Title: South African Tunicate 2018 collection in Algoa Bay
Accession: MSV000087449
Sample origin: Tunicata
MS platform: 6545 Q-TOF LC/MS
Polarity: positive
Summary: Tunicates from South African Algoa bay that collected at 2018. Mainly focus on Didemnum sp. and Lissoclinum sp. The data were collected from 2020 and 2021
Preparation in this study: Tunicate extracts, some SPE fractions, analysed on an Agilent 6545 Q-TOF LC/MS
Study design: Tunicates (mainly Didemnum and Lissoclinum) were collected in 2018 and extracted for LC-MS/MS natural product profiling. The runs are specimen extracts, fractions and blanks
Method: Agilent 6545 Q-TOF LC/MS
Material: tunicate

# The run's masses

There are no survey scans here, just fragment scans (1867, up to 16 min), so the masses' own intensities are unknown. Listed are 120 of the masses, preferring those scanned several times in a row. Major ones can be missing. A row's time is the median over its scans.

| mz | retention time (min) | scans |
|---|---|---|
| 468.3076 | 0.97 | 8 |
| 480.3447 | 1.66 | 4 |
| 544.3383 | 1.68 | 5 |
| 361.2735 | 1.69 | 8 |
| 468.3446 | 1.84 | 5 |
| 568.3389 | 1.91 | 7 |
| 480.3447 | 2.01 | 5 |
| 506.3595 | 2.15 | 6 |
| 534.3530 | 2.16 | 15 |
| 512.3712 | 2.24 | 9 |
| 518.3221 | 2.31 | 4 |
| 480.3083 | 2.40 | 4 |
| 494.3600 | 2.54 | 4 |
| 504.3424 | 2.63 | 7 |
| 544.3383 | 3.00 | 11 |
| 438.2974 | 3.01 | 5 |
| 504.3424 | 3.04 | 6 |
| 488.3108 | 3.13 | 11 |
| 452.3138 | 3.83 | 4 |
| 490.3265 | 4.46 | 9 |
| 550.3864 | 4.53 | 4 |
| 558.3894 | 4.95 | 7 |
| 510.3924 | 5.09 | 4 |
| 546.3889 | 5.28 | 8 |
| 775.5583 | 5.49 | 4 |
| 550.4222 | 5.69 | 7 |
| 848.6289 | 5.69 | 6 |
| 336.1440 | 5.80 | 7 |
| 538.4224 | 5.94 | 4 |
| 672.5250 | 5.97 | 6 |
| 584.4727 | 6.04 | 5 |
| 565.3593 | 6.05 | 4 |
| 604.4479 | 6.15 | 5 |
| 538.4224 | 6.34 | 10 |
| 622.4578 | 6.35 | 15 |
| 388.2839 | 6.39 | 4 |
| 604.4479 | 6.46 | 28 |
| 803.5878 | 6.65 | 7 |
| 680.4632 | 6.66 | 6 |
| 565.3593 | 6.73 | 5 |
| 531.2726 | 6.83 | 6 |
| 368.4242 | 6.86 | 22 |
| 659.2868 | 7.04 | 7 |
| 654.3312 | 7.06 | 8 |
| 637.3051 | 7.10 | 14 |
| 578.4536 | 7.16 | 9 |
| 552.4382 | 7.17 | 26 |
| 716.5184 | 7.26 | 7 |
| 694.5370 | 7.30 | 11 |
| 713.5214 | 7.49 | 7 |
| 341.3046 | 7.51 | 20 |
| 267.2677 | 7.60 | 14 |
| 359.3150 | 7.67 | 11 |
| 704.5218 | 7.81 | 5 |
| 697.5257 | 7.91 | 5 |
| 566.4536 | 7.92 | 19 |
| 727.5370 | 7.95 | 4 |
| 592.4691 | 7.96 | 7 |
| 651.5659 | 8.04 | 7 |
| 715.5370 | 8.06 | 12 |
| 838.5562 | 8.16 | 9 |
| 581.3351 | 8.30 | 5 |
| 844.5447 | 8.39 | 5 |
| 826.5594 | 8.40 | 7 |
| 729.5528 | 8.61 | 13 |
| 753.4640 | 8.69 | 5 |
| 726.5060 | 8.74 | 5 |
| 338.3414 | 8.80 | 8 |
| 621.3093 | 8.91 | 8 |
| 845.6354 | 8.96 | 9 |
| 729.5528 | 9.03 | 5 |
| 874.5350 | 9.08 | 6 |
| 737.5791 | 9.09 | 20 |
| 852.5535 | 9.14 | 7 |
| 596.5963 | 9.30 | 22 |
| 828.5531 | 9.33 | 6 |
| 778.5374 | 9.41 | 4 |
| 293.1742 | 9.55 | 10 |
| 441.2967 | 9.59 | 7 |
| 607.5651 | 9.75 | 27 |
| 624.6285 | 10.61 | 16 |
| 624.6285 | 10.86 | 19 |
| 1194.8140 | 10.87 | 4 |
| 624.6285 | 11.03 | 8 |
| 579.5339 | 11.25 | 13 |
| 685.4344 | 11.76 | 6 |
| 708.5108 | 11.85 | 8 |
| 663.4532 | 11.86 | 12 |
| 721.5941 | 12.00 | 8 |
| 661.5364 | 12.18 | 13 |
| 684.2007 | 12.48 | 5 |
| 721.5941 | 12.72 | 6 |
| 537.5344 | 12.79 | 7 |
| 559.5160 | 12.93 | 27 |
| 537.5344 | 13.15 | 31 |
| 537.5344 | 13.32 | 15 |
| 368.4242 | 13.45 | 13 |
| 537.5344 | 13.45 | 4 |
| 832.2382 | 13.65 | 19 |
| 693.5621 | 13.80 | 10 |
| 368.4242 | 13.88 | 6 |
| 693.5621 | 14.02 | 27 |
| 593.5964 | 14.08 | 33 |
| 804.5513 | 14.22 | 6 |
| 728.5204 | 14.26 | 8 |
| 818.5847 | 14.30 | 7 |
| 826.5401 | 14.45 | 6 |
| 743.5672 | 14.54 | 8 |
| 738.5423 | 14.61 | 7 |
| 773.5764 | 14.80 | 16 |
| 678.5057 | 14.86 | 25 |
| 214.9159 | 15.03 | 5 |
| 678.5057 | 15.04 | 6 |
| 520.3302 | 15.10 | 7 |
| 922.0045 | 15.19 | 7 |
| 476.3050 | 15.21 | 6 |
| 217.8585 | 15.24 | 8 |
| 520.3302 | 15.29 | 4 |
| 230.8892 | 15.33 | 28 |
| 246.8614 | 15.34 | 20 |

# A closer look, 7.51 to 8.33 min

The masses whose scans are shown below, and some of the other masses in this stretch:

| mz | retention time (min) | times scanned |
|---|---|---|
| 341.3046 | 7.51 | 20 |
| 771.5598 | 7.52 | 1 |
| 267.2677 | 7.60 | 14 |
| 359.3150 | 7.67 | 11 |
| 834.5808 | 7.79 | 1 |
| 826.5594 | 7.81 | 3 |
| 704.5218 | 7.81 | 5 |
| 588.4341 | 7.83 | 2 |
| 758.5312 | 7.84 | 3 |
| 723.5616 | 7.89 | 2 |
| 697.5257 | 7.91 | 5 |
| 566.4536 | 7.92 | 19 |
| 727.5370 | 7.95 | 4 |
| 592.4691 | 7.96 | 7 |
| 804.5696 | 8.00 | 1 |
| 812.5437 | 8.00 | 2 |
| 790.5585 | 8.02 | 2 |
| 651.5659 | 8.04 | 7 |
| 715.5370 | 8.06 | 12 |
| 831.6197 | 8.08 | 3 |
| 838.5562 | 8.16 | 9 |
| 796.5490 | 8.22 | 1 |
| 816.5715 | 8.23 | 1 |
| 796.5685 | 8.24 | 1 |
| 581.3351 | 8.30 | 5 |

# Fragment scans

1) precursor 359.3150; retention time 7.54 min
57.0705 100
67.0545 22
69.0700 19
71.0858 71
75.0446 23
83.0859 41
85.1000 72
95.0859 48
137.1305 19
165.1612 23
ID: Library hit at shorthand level: MG 18:0 | C21H42O4 | [M+H]+.
Peaks: 95.0859 C7H11+ | 83.0859 C6H11+ | 75.0446 C3H7O2+ | 71.0858 C5H11+ | 69.0700 C5H9+ | 67.0545 C5H7+ | 57.0705 C4H9+

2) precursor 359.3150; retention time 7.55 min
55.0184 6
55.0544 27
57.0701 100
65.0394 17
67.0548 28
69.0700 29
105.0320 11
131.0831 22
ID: Tentatively the lipid MG 18:0 (C21H42O4, [M+H]+).
Peaks: 69.0700 C5H9+ | 67.0548 C5H7+ | 65.0394 C5H5+ | 57.0701 C4H9+ | 55.0544 C4H7+ | 55.0184 C3H3O+

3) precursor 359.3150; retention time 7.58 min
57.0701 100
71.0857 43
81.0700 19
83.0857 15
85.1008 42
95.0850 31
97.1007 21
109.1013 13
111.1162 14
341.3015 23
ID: MG 18:0, C21H42O4, [M+H]+ (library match). Compound class: monoacylglycerol.
Peaks: 111.1162 C8H15+ | 109.1013 C8H13+ | 97.1007 C7H13+ | 95.0850 C7H11+ | 85.1008 C6H13+ | 83.0857 C6H11+ | 81.0700 C6H9+ | 71.0857 C5H11+ | 57.0701 C4H9+

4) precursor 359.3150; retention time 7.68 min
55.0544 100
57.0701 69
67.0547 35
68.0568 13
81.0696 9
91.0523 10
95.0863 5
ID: Tentatively the lipid MG 18:0 (C21H42O4, [M+H]+).
Peaks: 81.0696 C6H9+ | 67.0547 C5H7+ | 57.0701 C4H9+ | 55.0544 C4H7+

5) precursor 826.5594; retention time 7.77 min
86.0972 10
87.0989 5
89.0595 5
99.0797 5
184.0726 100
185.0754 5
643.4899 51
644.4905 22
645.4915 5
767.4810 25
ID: Ion formula probably C45H81NO10P+. A better scan would help confirm this.
Peaks: 767.4810 C42H72O10P+ (loss of C3H9N) | 99.0797 C6H11O+ | 86.0972 C5H12N+

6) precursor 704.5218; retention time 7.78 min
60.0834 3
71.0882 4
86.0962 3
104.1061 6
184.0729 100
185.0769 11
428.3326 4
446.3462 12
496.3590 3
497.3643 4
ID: phosphatidylcholine; PC 30:1; C38H74NO8P; [M+H]+.
Peaks: 104.1061 C5H14NO+

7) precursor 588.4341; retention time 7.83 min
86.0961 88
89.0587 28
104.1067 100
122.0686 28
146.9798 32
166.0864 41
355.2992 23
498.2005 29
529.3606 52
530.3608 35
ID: C30H64NNaO6P+; most likely C30H64NO6P as [M+Na]+. No structure assigned. Likely class: Glycerophospholipids. This ion alone may not settle the call.
Peaks: 529.3606 C27H55NaO6P+ (loss of C3H9N) | 166.0864 C9H12NO2+ | 104.1067 C5H14NO+ | 86.0961 C5H12N+

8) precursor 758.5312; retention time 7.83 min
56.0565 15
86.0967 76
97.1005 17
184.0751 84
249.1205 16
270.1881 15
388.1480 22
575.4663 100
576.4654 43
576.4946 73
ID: Ion formula probably C41H77NO9P+.
Peaks: 575.4663 C36H63O5+ | 97.1005 C7H13+ | 86.0967 C5H12N+

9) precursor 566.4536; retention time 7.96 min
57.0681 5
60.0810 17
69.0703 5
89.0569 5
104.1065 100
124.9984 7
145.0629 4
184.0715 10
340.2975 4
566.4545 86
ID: C30H65NO6P+; most likely C30H64NO6P as [M+H]+. No structure assigned. Likely class: Glycerophospholipids.
Peaks: 566.4545 C30H65NO6P+ (precursor) | 104.1065 C5H14NO+ | 69.0703 C5H9+ | 60.0810 C3H10N+

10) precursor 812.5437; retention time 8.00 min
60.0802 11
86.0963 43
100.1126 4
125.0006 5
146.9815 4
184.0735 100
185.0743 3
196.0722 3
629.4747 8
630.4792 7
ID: Ion formula C44H79NO10P+; adduct and structure open. Likely class: Glycerophospholipids.
Peaks: 86.0963 C5H12N+ | 60.0802 C3H10N+

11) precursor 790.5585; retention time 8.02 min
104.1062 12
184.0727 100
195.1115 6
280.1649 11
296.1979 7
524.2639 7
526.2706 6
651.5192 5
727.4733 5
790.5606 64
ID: C42H81NO10P+; most likely C42H80NO10P as [M+H]+. No structure assigned. Likely class: Glycerophospholipids.
Peaks: 790.5606 C42H81NO10P+ (precursor) | 651.5192 C39H71O7+ | 296.1979 C13H31NO4P+ | 280.1649 C16H24O4+• | 104.1062 C5H14NO+

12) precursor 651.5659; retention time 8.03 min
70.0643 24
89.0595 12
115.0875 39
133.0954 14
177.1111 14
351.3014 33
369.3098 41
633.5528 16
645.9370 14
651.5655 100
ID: Ion formula probably C39H75N2O5+.
Peaks: 651.5655 C39H75N2O5+ (precursor) | 633.5528 C39H73N2O4+ (loss of H2O) | 369.3098 C21H41N2O3+ | 351.3014 C21H39N2O2+ | 70.0643 C4H8N+
Structure candidates for C39H74N2O5 [M+H]+, most likely first: 18% CCCCCCCCC=CCCCCCCCC(=O)OC(CCCCCCCC)CCCCCCC(=O)NC(CCCN)C(=O)O | 3% CCCCCCCCC=CCCCC(CCCCCCCC(=O)NC(CCCN)C(=O)O)OC(=O)CCCCCCCCCCC | 79% not listed

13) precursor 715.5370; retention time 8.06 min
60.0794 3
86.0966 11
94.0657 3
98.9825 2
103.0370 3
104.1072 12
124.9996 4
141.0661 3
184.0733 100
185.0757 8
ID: Ion formula probably C39H76N2O7P+.
Peaks: 104.1072 C5H14NO+ | 86.0966 C5H12N+

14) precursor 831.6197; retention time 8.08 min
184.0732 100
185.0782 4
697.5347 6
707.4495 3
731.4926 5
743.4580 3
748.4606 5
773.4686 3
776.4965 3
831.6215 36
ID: Ion formula probably C45H88N2O9P+.
Peaks: 831.6215 C45H88N2O9P+ (precursor) | 731.4926 C38H72N2O9P+

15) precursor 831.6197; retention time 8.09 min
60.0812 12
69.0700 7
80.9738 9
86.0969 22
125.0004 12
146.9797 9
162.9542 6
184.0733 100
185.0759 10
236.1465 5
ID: Ion formula probably C45H88N2O9P+.
Peaks: 162.9542 C2N2O5P+ | 125.0004 C2H6O4P+ | 86.0969 C5H12N+ | 80.9738 H2O3P+ | 69.0700 C5H9+ | 60.0812 C3H10N+

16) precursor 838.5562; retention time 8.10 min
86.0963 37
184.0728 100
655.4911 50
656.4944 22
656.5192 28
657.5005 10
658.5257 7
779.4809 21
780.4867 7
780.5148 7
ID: Tentatively the lipid PC 38:6;O2 (C46H80NO10P, [M+H]+). A better scan would help confirm this.
Peaks: 780.5148 C43H75NO9P+ (loss of C3H6O) | 779.4809 C43H72O10P+ (loss of C3H9N) | 656.5192 C34H75NO8P+ | 86.0963 C5H12N+

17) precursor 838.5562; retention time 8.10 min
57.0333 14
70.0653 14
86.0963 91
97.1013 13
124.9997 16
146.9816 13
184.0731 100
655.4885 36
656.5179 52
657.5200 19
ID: Probably PC 38:6;O2, C46H80NO10P, as [M+H]+.
Peaks: 124.9997 C2H6O4P+ | 97.1013 C7H13+ | 86.0963 C5H12N+ | 70.0653 C4H8N+ | 57.0333 C3H5O+

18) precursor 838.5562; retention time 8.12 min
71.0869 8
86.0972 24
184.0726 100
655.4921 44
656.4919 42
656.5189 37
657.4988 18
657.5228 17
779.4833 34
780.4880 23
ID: Ion formula probably C46H81NO10P+.
Peaks: 780.4880 C43H73O10P+• | 779.4833 C43H72O10P+ (loss of C3H9N) | 657.4988 C41H70O4P+ | 86.0972 C5H12N+

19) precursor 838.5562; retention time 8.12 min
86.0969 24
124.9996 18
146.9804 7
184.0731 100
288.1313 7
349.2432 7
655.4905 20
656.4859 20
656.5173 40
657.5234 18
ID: C46H81NO10P+; most likely C46H80NO10P as [M+H]+. No structure assigned.
Peaks: 656.5173 C41H71NO3P+ | 124.9996 C2H6O4P+ | 86.0969 C5H12N+

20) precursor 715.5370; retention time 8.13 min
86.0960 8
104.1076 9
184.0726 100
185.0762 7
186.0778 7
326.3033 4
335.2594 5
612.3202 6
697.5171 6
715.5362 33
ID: Ion formula probably C39H76N2O7P+.
Peaks: 715.5362 C39H76N2O7P+ (precursor) | 326.3033 C20H40NO2+ | 104.1076 C5H14NO+ | 86.0960 C5H12N+

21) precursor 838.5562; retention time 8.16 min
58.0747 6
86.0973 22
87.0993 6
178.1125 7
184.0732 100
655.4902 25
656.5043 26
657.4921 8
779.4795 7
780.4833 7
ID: Ion formula probably C46H81NO10P+.
Peaks: 780.4833 C42H71NO10P+ (loss of C4H10) | 656.5043 C44H66NO3+

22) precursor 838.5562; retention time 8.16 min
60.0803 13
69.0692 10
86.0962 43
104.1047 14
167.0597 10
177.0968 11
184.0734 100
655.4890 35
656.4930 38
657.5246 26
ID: Ion formula probably C46H81NO10P+. Likely class: Glycerophospholipids.
Peaks: 657.5246 C45H69O3+ | 86.0962 C5H12N+ | 69.0692 C5H9+ | 60.0803 C3H10N+

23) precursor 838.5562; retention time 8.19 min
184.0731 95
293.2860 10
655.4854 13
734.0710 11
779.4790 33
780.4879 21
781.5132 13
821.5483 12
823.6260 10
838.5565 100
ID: Tentatively the lipid PC 38:6;O2 (C46H80NO10P, [M+H]+). A better scan would help confirm this.
Peaks: 838.5565 C46H81NO10P+ (precursor) | 780.4879 C43H73O10P+• | 655.4854 C41H68O4P+

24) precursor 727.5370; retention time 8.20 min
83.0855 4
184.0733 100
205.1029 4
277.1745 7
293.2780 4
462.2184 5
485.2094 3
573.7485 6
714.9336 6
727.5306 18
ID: Tentatively the lipid SM 35:4;O3 (C40H75N2O7P, [M+H]+).
Peaks: 727.5306 C40H76N2O7P+ (precursor) | 83.0855 C6H11+

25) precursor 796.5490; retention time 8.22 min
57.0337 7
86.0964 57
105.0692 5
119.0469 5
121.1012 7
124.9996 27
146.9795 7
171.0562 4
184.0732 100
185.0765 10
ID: C44H79NO9P+; most likely C44H78NO9P as [M+H]+. No structure assigned. Likely class: Glycerophospholipids.
Peaks: 124.9996 C2H6O4P+ | 121.1012 C9H13+ | 105.0692 C8H9+ | 86.0964 C5H12N+ | 57.0337 C3H5O+

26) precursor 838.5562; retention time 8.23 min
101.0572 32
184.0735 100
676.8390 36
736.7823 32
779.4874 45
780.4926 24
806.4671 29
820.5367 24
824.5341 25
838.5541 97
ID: Ion formula probably C46H81NO10P+. A better scan would help confirm this.

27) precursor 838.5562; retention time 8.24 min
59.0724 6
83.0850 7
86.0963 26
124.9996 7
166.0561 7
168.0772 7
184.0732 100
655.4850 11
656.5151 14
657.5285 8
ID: Tentatively the lipid PC 38:6;O2 (C46H80NO10P, [M+H]+). A better scan would help confirm this.
Peaks: 656.5151 C41H71NO3P+ | 655.4850 C41H68O4P+ | 168.0772 C5H15NO3P+ | 124.9996 C2H6O4P+ | 86.0963 C5H12N+ | 83.0850 C6H11+

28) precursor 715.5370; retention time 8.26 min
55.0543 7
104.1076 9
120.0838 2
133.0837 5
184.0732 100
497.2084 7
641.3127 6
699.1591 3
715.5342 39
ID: Tentatively the lipid SM 34:3;O3 (C39H75N2O7P, [M+H]+).
Peaks: 715.5342 C39H76N2O7P+ (precursor) | 104.1076 C5H14NO+ | 55.0543 C4H7+

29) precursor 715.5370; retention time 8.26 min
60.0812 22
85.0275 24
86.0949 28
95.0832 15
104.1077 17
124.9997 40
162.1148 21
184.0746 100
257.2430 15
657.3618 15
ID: Ion formula probably C39H76N2O7P+.
Peaks: 162.1148 C10H14N2+• | 124.9997 C2H6O4P+ | 104.1077 C5H14NO+ | 85.0275 C4H5O2+ | 60.0812 C3H10N+

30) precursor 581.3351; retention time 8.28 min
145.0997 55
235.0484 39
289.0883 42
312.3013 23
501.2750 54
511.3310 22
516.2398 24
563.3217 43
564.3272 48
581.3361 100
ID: Losses from the precursor: H2O to 563.3217.

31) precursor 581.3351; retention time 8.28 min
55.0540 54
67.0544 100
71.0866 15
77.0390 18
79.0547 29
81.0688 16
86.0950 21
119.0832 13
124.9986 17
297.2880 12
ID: By mass alone: 81.0688 C6H9+, 79.0547 C6H7+, 77.0390 C6H5+, 67.0544 C5H7+, 55.0540 C4H7+.

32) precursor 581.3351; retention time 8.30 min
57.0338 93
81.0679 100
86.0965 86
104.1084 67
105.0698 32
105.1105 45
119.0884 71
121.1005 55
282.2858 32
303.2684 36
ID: By mass alone: 121.1005 C9H13+, 105.0698 C8H9+, 86.0965 C5H12N+, 57.0338 C3H5O+.

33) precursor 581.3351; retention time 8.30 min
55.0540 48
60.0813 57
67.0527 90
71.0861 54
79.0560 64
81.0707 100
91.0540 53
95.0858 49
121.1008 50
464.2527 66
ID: By mass alone: 121.1008 C9H13+, 95.0858 C7H11+, 91.0540 C7H7+, 71.0861 C5H11+, 60.0813 C3H10N+, 55.0540 C4H7+. Often a marker: 91.0540 (benzyl or tropylium); isomers are possible.

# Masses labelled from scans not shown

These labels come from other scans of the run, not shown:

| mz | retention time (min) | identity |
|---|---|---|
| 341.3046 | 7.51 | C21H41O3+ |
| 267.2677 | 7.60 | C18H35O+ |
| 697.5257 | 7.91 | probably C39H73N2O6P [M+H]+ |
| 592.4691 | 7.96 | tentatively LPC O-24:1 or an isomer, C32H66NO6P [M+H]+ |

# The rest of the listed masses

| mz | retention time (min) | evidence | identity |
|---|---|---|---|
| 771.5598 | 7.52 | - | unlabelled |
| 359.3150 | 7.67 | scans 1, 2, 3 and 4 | putatively MG 18:0, C21H42O4 [M+H]+ |
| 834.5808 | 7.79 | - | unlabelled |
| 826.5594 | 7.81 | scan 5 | tentatively C45H81NO10P+ |
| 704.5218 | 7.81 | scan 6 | PC 30:1, C38H74NO8P [M+H]+ |
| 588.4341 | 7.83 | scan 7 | probably C30H64NO6P [M+Na]+ |
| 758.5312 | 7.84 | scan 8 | tentatively C41H77NO9P+ |
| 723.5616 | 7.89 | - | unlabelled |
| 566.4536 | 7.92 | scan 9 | probably C30H64NO6P [M+H]+ |
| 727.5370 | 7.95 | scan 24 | tentatively SM 35:4;O3, C40H75N2O7P [M+H]+ |
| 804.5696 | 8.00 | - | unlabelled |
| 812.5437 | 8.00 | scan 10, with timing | C44H79NO10P+, though it may just be [M+Na]+ of the molecule that gives 790.5585 (C42H80NO10P) |
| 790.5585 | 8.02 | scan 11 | probably C42H80NO10P [M+H]+ |
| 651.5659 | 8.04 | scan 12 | tentatively C39H75N2O5+ |
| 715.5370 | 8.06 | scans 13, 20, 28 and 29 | tentatively SM 34:3;O3, C39H75N2O7P [M+H]+ |
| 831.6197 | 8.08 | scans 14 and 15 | tentatively C45H88N2O9P+ |
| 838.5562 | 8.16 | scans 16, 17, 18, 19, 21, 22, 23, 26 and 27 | likely PC 38:6;O2, C46H80NO10P [M+H]+ |
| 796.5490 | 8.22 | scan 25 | probably C44H78NO9P [M+H]+ |
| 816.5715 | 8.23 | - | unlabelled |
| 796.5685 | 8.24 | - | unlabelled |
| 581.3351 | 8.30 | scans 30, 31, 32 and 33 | unlabelled |